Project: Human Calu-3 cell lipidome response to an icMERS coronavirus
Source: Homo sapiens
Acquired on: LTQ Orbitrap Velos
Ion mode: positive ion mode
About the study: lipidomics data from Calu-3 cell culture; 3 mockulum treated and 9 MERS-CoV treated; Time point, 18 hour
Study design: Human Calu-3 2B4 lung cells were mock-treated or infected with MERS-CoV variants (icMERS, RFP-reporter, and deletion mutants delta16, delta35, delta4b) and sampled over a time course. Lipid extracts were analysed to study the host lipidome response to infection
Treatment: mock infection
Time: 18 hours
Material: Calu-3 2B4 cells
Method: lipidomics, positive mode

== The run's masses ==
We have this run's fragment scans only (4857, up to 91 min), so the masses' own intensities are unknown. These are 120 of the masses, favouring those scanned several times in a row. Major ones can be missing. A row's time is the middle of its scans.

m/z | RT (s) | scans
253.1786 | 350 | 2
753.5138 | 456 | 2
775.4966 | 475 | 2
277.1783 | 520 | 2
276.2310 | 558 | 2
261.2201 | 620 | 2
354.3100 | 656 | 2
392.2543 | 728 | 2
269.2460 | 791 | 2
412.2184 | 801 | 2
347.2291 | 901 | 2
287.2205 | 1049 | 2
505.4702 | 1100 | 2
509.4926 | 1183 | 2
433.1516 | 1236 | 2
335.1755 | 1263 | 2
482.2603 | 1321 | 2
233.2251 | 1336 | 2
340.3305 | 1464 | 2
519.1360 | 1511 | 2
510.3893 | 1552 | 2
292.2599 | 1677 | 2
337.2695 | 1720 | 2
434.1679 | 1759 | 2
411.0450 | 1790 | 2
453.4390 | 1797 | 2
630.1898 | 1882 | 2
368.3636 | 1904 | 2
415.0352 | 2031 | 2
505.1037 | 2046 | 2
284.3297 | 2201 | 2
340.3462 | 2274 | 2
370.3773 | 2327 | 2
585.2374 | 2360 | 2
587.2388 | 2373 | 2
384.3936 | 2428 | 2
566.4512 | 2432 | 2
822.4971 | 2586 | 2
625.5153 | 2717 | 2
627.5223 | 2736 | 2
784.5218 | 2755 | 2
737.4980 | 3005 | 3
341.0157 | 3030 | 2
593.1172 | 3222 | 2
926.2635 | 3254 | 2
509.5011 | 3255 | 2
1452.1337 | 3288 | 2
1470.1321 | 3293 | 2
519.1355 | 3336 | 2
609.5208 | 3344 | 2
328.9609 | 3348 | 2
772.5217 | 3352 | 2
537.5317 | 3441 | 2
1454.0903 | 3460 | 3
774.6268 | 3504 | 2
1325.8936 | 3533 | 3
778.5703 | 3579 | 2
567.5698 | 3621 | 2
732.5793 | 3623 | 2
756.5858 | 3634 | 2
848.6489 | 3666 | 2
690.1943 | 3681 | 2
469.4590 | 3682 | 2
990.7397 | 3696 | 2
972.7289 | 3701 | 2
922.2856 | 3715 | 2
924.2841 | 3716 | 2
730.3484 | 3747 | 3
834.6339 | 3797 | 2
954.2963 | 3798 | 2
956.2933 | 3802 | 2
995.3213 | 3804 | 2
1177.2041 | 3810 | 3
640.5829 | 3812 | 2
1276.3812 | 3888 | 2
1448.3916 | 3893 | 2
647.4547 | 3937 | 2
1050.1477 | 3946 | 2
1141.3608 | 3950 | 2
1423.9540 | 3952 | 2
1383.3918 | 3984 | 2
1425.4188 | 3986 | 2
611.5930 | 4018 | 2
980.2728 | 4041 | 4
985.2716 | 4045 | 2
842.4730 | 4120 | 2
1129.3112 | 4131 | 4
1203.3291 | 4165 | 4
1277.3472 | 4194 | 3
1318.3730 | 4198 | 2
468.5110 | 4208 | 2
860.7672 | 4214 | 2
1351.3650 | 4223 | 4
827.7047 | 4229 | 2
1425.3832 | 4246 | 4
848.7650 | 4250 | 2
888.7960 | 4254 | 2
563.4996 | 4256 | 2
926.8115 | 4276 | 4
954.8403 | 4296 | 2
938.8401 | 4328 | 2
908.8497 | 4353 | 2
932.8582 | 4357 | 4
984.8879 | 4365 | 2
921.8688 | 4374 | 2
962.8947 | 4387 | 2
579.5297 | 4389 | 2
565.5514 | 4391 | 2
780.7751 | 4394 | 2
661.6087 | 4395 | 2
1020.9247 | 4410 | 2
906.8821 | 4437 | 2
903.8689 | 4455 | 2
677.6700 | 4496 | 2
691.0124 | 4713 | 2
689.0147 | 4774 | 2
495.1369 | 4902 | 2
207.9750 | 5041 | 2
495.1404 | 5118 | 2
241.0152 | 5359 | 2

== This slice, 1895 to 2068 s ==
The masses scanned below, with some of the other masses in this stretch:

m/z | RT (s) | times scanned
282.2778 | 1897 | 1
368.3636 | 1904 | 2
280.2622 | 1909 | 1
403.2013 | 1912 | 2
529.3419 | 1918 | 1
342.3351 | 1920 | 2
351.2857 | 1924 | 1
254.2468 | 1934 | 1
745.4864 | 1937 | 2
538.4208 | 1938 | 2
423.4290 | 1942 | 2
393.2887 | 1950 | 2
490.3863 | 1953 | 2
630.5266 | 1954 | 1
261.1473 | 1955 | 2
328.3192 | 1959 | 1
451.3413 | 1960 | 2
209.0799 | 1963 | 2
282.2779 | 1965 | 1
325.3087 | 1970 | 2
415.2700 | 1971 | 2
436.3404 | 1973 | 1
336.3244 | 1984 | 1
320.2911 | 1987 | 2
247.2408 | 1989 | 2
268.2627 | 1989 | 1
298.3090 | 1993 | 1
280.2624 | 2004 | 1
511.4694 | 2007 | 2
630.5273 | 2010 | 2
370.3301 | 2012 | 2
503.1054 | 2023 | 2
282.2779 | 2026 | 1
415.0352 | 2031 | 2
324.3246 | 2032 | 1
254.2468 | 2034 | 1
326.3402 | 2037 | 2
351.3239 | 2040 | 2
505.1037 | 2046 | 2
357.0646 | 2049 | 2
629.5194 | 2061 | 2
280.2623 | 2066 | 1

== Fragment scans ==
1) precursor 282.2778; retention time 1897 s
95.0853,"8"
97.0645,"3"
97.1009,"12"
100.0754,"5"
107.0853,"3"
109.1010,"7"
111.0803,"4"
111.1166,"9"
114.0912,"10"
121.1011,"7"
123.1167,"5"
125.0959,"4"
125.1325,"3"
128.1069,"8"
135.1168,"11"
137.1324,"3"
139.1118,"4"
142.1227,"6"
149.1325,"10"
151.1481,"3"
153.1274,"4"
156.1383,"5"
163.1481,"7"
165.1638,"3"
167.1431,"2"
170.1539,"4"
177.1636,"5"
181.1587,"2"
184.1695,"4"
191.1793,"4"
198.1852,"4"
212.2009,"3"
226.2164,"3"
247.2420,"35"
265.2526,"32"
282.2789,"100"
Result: C18H35NO, seen as [M+H]+: FA 18:1 amide. Belongs to fatty acid amide.
Fragment ions:
  95.0853 C7H11+ loss of C11H25NO
  97.0645 C6H9O+ loss of C12H27N
  97.1009 C7H13+ loss of C11H23NO
  100.0754 C5H10NO+ loss of C13H26
  107.0853 C8H11+
  109.1010 C8H13+ loss of C10H23NO
  111.0803 C7H11O+ loss of C11H25N
  111.1166 C8H15+ loss of C10H21NO
  114.0912 C6H12NO+ loss of C12H24
  121.1011 C9H13+
  123.1167 C9H15+ loss of C9H21NO
  125.0959 C8H13O+ loss of C10H23N
  125.1325 C9H17+ loss of C9H19NO
  128.1069 C7H14NO+ loss of C11H22
  135.1168 C10H15+
  137.1324 C10H17+ loss of C8H19NO
  139.1118 C9H15O+ loss of C9H21N
  142.1227 C8H16NO+ loss of C10H20
  149.1325 C11H17+
  151.1481 C11H19+ loss of C7H17NO
  153.1274 C10H17O+ loss of C8H19N
  156.1383 C9H18NO+ loss of C9H18
  165.1638 C12H21+ loss of C6H15NO
  167.1431 C11H19O+ loss of C7H17N
  170.1539 C10H20NO+ loss of C8H16
  181.1587 C12H21O+ loss of C6H15N
  184.1695 C11H22NO+ loss of C7H14
  198.1852 C12H24NO+ loss of C6H12
  212.2009 C13H26NO+ loss of C5H10
  226.2164 C14H28NO+ loss of C4H8
  247.2420 C18H31+ loss of H2O + NH3
  265.2526 C18H33O+ loss of NH3
  282.2789 C18H36NO+ precursor

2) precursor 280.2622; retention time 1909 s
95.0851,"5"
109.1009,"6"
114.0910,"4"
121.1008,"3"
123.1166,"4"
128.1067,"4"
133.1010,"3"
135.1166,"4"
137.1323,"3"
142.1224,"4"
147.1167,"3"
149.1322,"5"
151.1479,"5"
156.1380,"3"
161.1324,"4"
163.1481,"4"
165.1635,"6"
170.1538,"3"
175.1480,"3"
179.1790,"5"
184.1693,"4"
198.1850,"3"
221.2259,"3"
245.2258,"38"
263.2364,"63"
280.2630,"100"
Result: Composition C18H34NO+; not identified further. Class: Fatty Acyls.
Fragment ions:
  95.0851 C7H11+ loss of C11H23NO
  109.1009 C8H13+ loss of C10H21NO
  114.0910 C6H12NO+ loss of C12H22
  121.1008 C9H13+ loss of C9H21NO
  123.1166 C9H15+ loss of C9H19NO
  128.1067 C7H14NO+ loss of C11H20
  133.1010 C10H13+
  135.1166 C10H15+ loss of C8H19NO
  137.1323 C10H17+ loss of C8H17NO
  142.1224 C8H16NO+ loss of C10H18
  147.1167 C11H15+
  149.1322 C11H17+ loss of C7H17NO
  151.1479 C11H19+ loss of C7H15NO
  156.1380 C9H18NO+ loss of C9H16
  163.1481 C12H19+ loss of C6H15NO
  165.1635 C12H21+ loss of C6H13NO
  170.1538 C10H20NO+ loss of C8H14
  179.1790 C13H23+ loss of C5H11NO
  184.1693 C11H22NO+ loss of C7H12
  198.1850 C12H24NO+ loss of C6H10
  221.2259 C16H29+ loss of C2H5NO
  245.2258 C18H29+ loss of H2O + NH3
  263.2364 C18H31O+ loss of NH3
  280.2630 C18H34NO+ precursor

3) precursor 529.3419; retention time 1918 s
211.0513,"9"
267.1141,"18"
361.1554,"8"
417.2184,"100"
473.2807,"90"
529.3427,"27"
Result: Best formula C32H49O4P as [M+H]+; not identified further.
Fragment ions:
  211.0513 C10H12O3P+
  267.1141 C14H20O3P+
  361.1554 C20H26O4P+ loss of C12H24
  417.2184 C24H34O4P+ loss of C8H16
  473.2807 C28H42O4P+ loss of C4H8
  529.3427 C32H50O4P+ precursor

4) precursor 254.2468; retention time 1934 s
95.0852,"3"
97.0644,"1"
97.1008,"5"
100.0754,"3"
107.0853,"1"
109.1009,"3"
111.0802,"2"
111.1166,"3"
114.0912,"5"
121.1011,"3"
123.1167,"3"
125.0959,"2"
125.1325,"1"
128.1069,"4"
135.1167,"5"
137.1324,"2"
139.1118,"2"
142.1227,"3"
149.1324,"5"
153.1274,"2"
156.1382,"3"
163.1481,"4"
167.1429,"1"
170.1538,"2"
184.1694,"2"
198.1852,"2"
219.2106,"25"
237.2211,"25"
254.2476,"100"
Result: C16H32NO+; most likely C16H31NO as [M+H]+. No structure assigned. Class: Fatty Acyls.
Fragment ions:
  95.0852 C7H11+ loss of C9H21NO
  97.0644 C6H9O+ loss of C10H23N
  97.1008 C7H13+ loss of C9H19NO
  100.0754 C5H10NO+ loss of C11H22
  107.0853 C8H11+
  109.1009 C8H13+ loss of C8H19NO
  111.0802 C7H11O+ loss of C9H21N
  111.1166 C8H15+ loss of C8H17NO
  114.0912 C6H12NO+ loss of C10H20
  121.1011 C9H13+
  123.1167 C9H15+ loss of C7H17NO
  125.0959 C8H13O+ loss of C8H19N
  125.1325 C9H17+ loss of C7H15NO
  128.1069 C7H14NO+ loss of C9H18
  135.1167 C10H15+
  137.1324 C10H17+ loss of C6H15NO
  139.1118 C9H15O+ loss of C7H17N
  142.1227 C8H16NO+ loss of C8H16
  153.1274 C10H17O+ loss of C6H15N
  156.1382 C9H18NO+ loss of C7H14
  167.1429 C11H19O+ loss of C5H13N
  170.1538 C10H20NO+ loss of C6H12
  184.1694 C11H22NO+ loss of C5H10
  198.1852 C12H24NO+ loss of C4H8
  219.2106 C16H27+ loss of H2O + NH3
  237.2211 C16H29O+ loss of NH3
  254.2476 C16H32NO+ precursor

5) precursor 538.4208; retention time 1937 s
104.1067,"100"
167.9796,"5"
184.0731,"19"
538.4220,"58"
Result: Composition C28H61NO6P+; not identified further.
Fragment ions:
  104.1067 C5H14NO+
  184.0731 C5H15NO4P+
  538.4220 C28H61NO6P+ precursor

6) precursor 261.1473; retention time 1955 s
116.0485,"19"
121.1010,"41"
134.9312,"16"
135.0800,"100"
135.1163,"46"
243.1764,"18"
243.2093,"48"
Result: Composition C16H21O3+; not identified further.
Fragment ions:
  121.1010 C9H13+ loss of C7H8O3
  135.0800 C9H11O+ loss of C7H10O2
  135.1163 C10H15+ loss of C6H6O3

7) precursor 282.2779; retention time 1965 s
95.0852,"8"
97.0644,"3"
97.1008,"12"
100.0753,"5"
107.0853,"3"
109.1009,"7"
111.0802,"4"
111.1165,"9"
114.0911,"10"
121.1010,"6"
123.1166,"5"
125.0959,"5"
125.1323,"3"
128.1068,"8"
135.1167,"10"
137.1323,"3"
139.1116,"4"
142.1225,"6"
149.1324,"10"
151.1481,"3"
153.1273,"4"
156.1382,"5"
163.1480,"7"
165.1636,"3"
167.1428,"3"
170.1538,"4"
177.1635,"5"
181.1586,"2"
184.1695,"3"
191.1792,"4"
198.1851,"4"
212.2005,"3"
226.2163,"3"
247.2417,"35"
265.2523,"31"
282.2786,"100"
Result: C18H35NO, seen as [M+H]+: FA 18:1 amide. Class: fatty acid amide.
Fragment ions:
  95.0852 C7H11+ loss of C11H25NO
  97.0644 C6H9O+ loss of C12H27N
  97.1008 C7H13+ loss of C11H23NO
  100.0753 C5H10NO+ loss of C13H26
  107.0853 C8H11+
  109.1009 C8H13+ loss of C10H23NO
  111.0802 C7H11O+ loss of C11H25N
  111.1165 C8H15+ loss of C10H21NO
  114.0911 C6H12NO+ loss of C12H24
  121.1010 C9H13+
  123.1166 C9H15+ loss of C9H21NO
  125.0959 C8H13O+ loss of C10H23N
  125.1323 C9H17+ loss of C9H19NO
  128.1068 C7H14NO+ loss of C11H22
  135.1167 C10H15+
  137.1323 C10H17+ loss of C8H19NO
  139.1116 C9H15O+ loss of C9H21N
  142.1225 C8H16NO+ loss of C10H20
  149.1324 C11H17+
  151.1481 C11H19+ loss of C7H17NO
  153.1273 C10H17O+ loss of C8H19N
  156.1382 C9H18NO+ loss of C9H18
  165.1636 C12H21+ loss of C6H15NO
  167.1428 C11H19O+ loss of C7H17N
  170.1538 C10H20NO+ loss of C8H16
  181.1586 C12H21O+ loss of C6H15N
  184.1695 C11H22NO+ loss of C7H14
  198.1851 C12H24NO+ loss of C6H12
  212.2005 C13H26NO+ loss of C5H10
  226.2163 C14H28NO+ loss of C4H8
  247.2417 C18H31+ loss of H2O + NH3
  265.2523 C18H33O+ loss of NH3
  282.2786 C18H36NO+ precursor

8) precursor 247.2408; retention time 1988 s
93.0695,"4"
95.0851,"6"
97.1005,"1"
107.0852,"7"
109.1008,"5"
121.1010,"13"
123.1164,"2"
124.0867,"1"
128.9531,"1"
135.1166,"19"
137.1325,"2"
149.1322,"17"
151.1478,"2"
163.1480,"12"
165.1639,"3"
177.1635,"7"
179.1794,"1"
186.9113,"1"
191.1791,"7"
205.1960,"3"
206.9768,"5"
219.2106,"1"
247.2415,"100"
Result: Composition C18H31+; not identified further.
Fragment ions:
  93.0695 C7H9+ loss of C11H22
  95.0851 C7H11+ loss of C11H20
  97.1005 C7H13+ loss of C11H18
  107.0852 C8H11+ loss of C10H20
  109.1008 C8H13+ loss of C10H18
  121.1010 C9H13+ loss of C9H18
  123.1164 C9H15+ loss of C9H16
  135.1166 C10H15+ loss of C8H16
  137.1325 C10H17+ loss of C8H14
  149.1322 C11H17+ loss of C7H14
  151.1478 C11H19+ loss of C7H12
  163.1480 C12H19+ loss of C6H12
  165.1639 C12H21+ loss of C6H10
  177.1635 C13H21+ loss of C5H10
  179.1794 C13H23+ loss of C5H8
  191.1791 C14H23+ loss of C4H8
  219.2106 C16H27+ loss of C2H4
  247.2415 C18H31+ precursor

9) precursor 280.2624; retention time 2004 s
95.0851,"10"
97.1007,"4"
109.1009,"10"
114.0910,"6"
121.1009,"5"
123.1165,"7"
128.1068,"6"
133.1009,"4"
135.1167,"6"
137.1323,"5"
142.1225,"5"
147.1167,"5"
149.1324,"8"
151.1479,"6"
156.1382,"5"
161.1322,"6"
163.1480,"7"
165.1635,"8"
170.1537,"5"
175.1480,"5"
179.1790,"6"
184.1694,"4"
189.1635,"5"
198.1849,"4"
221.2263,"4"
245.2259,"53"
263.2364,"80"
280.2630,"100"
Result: Composition C18H34NO+; not identified further. Class: Fatty Acyls.
Fragment ions:
  95.0851 C7H11+ loss of C11H23NO
  97.1007 C7H13+ loss of C11H21NO
  109.1009 C8H13+ loss of C10H21NO
  114.0910 C6H12NO+ loss of C12H22
  121.1009 C9H13+ loss of C9H21NO
  123.1165 C9H15+ loss of C9H19NO
  128.1068 C7H14NO+ loss of C11H20
  133.1009 C10H13+
  135.1167 C10H15+ loss of C8H19NO
  137.1323 C10H17+ loss of C8H17NO
  142.1225 C8H16NO+ loss of C10H18
  147.1167 C11H15+
  149.1324 C11H17+ loss of C7H17NO
  151.1479 C11H19+ loss of C7H15NO
  156.1382 C9H18NO+ loss of C9H16
  163.1480 C12H19+ loss of C6H15NO
  165.1635 C12H21+ loss of C6H13NO
  170.1537 C10H20NO+ loss of C8H14
  179.1790 C13H23+ loss of C5H11NO
  184.1694 C11H22NO+ loss of C7H12
  198.1849 C12H24NO+ loss of C6H10
  221.2263 C16H29+ loss of C2H5NO
  245.2259 C18H29+ loss of H2O + NH3
  263.2364 C18H31O+ loss of NH3
  280.2630 C18H34NO+ precursor

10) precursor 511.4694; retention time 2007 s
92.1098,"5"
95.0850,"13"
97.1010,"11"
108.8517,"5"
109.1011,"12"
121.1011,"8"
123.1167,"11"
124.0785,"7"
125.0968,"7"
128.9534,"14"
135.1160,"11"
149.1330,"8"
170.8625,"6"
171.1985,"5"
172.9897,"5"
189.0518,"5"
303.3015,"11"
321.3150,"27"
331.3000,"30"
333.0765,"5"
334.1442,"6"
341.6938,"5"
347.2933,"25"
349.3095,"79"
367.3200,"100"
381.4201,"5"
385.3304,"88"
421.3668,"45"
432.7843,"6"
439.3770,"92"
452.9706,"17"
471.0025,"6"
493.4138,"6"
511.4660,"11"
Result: Composition C32H63O4+; not identified further.
Fragment ions:
  95.0850 C7H11+
  97.1010 C7H13+
  109.1011 C8H13+
  121.1011 C9H13+
  123.1167 C9H15+
  125.0968 C8H13O+
  135.1160 C10H15+
  149.1330 C11H17+
  321.3150 C22H41O+ loss of C10H22O3
  367.3200 C23H43O3+ loss of C9H20O
  385.3304 C23H45O4+ loss of C9H18
  439.3770 C27H51O4+ loss of C5H12
  511.4660 C32H63O4+ precursor

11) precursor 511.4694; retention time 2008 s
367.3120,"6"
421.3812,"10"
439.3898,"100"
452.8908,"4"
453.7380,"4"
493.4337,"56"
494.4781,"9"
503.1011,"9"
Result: Composition C32H63O4+; not identified further. This scan alone may not settle the call. Some main peaks are unassigned, so the spectrum may be mixed.

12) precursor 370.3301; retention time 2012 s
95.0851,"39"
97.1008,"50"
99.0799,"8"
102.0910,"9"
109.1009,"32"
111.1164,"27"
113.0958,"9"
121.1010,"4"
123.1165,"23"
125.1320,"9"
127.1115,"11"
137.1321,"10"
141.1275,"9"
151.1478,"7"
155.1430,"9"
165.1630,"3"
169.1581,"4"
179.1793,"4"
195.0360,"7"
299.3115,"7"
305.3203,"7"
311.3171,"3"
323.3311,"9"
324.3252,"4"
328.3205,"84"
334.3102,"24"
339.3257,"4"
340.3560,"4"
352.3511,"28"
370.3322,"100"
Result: C22H44NO3+; most likely C22H43NO3 as [M+H]+. No structure assigned.
Fragment ions:
  95.0851 C7H11+
  97.1008 C7H13+
  99.0799 C6H11O+
  102.0910 C5H12NO+
  109.1009 C8H13+
  111.1164 C8H15+
  113.0958 C7H13O+
  121.1010 C9H13+
  123.1165 C9H15+
  125.1320 C9H17+
  127.1115 C8H15O+
  137.1321 C10H17+
  141.1275 C9H17O+
  151.1478 C11H19+
  155.1430 C10H19O+
  165.1630 C12H21+
  169.1581 C11H21O+
  179.1793 C13H23+ loss of C9H21NO3
  324.3252 C21H42NO+ loss of CH2O2
  328.3205 C20H42NO2+ loss of C2H2O
  334.3102 C22H40NO+ loss of 2 H2O
  370.3322 C22H44NO3+ precursor

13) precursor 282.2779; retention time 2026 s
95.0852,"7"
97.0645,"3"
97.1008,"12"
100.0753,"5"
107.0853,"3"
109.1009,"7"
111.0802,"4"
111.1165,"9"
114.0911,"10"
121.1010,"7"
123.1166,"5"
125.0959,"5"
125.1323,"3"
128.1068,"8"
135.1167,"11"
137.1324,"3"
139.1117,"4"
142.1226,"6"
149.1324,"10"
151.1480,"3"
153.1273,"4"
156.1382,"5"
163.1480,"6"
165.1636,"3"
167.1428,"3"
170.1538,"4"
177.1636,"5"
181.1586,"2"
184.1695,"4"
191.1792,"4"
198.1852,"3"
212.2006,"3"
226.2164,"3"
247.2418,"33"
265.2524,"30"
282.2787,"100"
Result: C18H35NO, seen as [M+H]+: FA 18:1 amide. Class: fatty acid amide.
Fragment ions:
  95.0852 C7H11+ loss of C11H25NO
  97.0645 C6H9O+ loss of C12H27N
  97.1008 C7H13+ loss of C11H23NO
  100.0753 C5H10NO+ loss of C13H26
  107.0853 C8H11+
  109.1009 C8H13+ loss of C10H23NO
  111.0802 C7H11O+ loss of C11H25N
  111.1165 C8H15+ loss of C10H21NO
  114.0911 C6H12NO+ loss of C12H24
  121.1010 C9H13+
  123.1166 C9H15+ loss of C9H21NO
  125.0959 C8H13O+ loss of C10H23N
  125.1323 C9H17+ loss of C9H19NO
  128.1068 C7H14NO+ loss of C11H22
  135.1167 C10H15+
  137.1324 C10H17+ loss of C8H19NO
  139.1117 C9H15O+ loss of C9H21N
  142.1226 C8H16NO+ loss of C10H20
  149.1324 C11H17+
  151.1480 C11H19+ loss of C7H17NO
  153.1273 C10H17O+ loss of C8H19N
  156.1382 C9H18NO+ loss of C9H18
  165.1636 C12H21+ loss of C6H15NO
  167.1428 C11H19O+ loss of C7H17N
  170.1538 C10H20NO+ loss of C8H16
  181.1586 C12H21O+ loss of C6H15N
  184.1695 C11H22NO+ loss of C7H14
  198.1852 C12H24NO+ loss of C6H12
  212.2006 C13H26NO+ loss of C5H10
  226.2164 C14H28NO+ loss of C4H8
  247.2418 C18H31+ loss of H2O + NH3
  265.2524 C18H33O+ loss of NH3
  282.2787 C18H36NO+ precursor

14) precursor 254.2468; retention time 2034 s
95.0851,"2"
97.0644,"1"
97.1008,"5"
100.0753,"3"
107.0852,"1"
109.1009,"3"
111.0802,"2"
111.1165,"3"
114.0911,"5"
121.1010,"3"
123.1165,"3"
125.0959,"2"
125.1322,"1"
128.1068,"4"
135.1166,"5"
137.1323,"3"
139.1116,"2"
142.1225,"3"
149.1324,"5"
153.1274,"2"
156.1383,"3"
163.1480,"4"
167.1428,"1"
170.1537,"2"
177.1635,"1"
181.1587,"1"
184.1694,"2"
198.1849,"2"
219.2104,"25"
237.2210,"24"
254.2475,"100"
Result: C16H32NO+; most likely C16H31NO as [M+H]+. No structure assigned. Class: Fatty Acyls.
Fragment ions:
  95.0851 C7H11+ loss of C9H21NO
  97.0644 C6H9O+ loss of C10H23N
  97.1008 C7H13+ loss of C9H19NO
  100.0753 C5H10NO+ loss of C11H22
  107.0852 C8H11+
  109.1009 C8H13+ loss of C8H19NO
  111.0802 C7H11O+ loss of C9H21N
  111.1165 C8H15+ loss of C8H17NO
  114.0911 C6H12NO+ loss of C10H20
  121.1010 C9H13+
  123.1165 C9H15+ loss of C7H17NO
  125.0959 C8H13O+ loss of C8H19N
  125.1322 C9H17+ loss of C7H15NO
  128.1068 C7H14NO+ loss of C9H18
  135.1166 C10H15+
  137.1323 C10H17+ loss of C6H15NO
  139.1116 C9H15O+ loss of C7H17N
  142.1225 C8H16NO+ loss of C8H16
  153.1274 C10H17O+ loss of C6H15N
  156.1383 C9H18NO+ loss of C7H14
  167.1428 C11H19O+ loss of C5H13N
  170.1537 C10H20NO+ loss of C6H12
  177.1635 C13H21+
  181.1587 C12H21O+ loss of C4H11N
  184.1694 C11H22NO+ loss of C5H10
  198.1849 C12H24NO+ loss of C4H8
  219.2104 C16H27+ loss of H2O + NH3
  237.2210 C16H29O+ loss of NH3
  254.2475 C16H32NO+ precursor

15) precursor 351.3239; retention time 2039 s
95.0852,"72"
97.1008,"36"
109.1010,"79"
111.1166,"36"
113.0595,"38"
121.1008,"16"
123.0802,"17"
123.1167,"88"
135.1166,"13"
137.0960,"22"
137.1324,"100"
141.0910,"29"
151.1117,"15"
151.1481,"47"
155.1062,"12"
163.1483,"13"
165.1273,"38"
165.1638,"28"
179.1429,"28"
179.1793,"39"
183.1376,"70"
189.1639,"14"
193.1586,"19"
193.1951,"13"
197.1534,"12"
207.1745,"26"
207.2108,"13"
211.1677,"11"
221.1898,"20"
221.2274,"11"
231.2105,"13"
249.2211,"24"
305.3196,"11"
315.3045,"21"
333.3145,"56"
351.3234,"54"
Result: Composition C23H43O2+; not identified further.
Fragment ions:
  95.0852 C7H11+
  97.1008 C7H13+
  109.1010 C8H13+
  111.1166 C8H15+
  113.0595 C6H9O2+
  121.1008 C9H13+
  123.0802 C8H11O+
  123.1167 C9H15+
  135.1166 C10H15+
  137.0960 C9H13O+
  137.1324 C10H17+
  141.0910 C8H13O2+
  151.1117 C10H15O+
  151.1481 C11H19+
  155.1062 C9H15O2+ loss of C14H28
  163.1483 C12H19+ loss of C11H24O2
  165.1273 C11H17O+ loss of C12H26O
  165.1638 C12H21+ loss of C11H22O2
  179.1429 C12H19O+ loss of C11H24O
  179.1793 C13H23+ loss of C10H20O2
  183.1376 C11H19O2+ loss of C12H24
  189.1639 C14H21+
  193.1586 C13H21O+ loss of C10H22O
  193.1951 C14H25+ loss of C9H18O2
  197.1534 C12H21O2+ loss of C11H22
  207.1745 C14H23O+ loss of C9H20O
  207.2108 C15H27+ loss of C8H16O2
  221.1898 C15H25O+ loss of C8H18O
  249.2211 C17H29O+ loss of C6H14O
  305.3196 C22H41+ loss of CH2O2
  315.3045 C23H39+ loss of 2 H2O
  333.3145 C23H41O+ loss of H2O
  351.3234 C23H43O2+ precursor

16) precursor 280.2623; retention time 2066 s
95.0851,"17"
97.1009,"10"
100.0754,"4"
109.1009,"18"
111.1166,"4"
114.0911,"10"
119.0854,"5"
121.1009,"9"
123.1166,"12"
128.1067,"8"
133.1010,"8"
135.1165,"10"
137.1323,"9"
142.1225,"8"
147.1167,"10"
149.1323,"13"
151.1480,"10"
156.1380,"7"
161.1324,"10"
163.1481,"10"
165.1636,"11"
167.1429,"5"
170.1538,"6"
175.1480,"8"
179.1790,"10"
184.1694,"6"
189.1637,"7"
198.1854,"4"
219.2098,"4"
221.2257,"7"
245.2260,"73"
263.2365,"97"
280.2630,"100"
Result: Composition C18H34NO+; not identified further.
Fragment ions:
  95.0851 C7H11+ loss of C11H23NO
  97.1009 C7H13+ loss of C11H21NO
  100.0754 C5H10NO+ loss of C13H24
  109.1009 C8H13+ loss of C10H21NO
  111.1166 C8H15+ loss of C10H19NO
  114.0911 C6H12NO+ loss of C12H22
  119.0854 C9H11+
  121.1009 C9H13+ loss of C9H21NO
  123.1166 C9H15+ loss of C9H19NO
  128.1067 C7H14NO+ loss of C11H20
  133.1010 C10H13+
  135.1165 C10H15+ loss of C8H19NO
  137.1323 C10H17+ loss of C8H17NO
  142.1225 C8H16NO+ loss of C10H18
  147.1167 C11H15+
  149.1323 C11H17+ loss of C7H17NO
  151.1480 C11H19+ loss of C7H15NO
  156.1380 C9H18NO+ loss of C9H16
  163.1481 C12H19+ loss of C6H15NO
  165.1636 C12H21+ loss of C6H13NO
  167.1429 C11H19O+ loss of C7H15N
  170.1538 C10H20NO+ loss of C8H14
  179.1790 C13H23+ loss of C5H11NO
  184.1694 C11H22NO+ loss of C7H12
  198.1854 C12H24NO+ loss of C6H10
  219.2098 C16H27+ loss of C2H7NO
  221.2257 C16H29+ loss of C2H5NO
  245.2260 C18H29+ loss of H2O + NH3
  263.2365 C18H31O+ loss of NH3
  280.2630 C18H34NO+ precursor

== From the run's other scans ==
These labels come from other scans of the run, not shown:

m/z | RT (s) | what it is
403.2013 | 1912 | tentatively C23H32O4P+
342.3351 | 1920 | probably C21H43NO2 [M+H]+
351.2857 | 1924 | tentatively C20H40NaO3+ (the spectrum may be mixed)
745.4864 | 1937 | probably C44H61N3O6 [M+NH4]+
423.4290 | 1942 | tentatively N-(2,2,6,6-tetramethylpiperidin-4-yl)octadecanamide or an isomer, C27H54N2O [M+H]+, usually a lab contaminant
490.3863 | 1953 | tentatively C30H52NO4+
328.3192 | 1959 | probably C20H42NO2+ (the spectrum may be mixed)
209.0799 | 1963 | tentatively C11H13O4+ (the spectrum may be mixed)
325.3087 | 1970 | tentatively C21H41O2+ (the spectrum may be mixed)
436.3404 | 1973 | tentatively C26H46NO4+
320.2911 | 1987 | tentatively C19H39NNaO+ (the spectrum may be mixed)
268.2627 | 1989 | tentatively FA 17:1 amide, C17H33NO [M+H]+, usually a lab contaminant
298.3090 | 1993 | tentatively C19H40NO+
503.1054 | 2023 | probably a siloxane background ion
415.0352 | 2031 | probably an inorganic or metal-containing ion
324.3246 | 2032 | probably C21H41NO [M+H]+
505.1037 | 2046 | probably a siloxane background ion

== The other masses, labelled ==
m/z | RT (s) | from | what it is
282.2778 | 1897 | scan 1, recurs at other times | putatively FA 18:1 amide, C18H35NO [M+H]+, usually a lab contaminant (perhaps background, or a peak's tail)
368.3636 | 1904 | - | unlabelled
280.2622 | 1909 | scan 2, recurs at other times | C18H34NO+ (perhaps background, or a peak's tail)
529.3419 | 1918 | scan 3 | probably C32H49O4P [M+H]+
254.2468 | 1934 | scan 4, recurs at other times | probably C16H31NO [M+H]+ (perhaps background, or a peak's tail)
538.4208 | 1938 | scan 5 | C28H61NO6P+
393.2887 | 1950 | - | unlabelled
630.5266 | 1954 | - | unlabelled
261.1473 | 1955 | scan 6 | C16H21O3+
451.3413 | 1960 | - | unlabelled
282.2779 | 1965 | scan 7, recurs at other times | putatively FA 18:1 amide, C18H35NO [M+H]+, usually a lab contaminant (perhaps background, or a peak's tail)
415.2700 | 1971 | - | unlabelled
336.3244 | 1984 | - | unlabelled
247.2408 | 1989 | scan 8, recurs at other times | C18H31+ (perhaps background, or a peak's tail)
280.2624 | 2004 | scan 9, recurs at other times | C18H34NO+ (perhaps background, or a peak's tail)
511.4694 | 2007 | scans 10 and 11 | C32H63O4+
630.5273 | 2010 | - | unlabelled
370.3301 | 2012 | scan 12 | probably C22H43NO3 [M+H]+
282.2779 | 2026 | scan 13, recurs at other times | putatively FA 18:1 amide, C18H35NO [M+H]+, usually a lab contaminant (perhaps background, or a peak's tail)
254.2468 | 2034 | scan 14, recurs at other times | probably C16H31NO [M+H]+ (perhaps background, or a peak's tail)
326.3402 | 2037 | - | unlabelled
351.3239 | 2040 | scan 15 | C23H43O2+
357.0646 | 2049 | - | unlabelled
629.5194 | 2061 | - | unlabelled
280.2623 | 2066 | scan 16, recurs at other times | C18H34NO+ (perhaps background, or a peak's tail)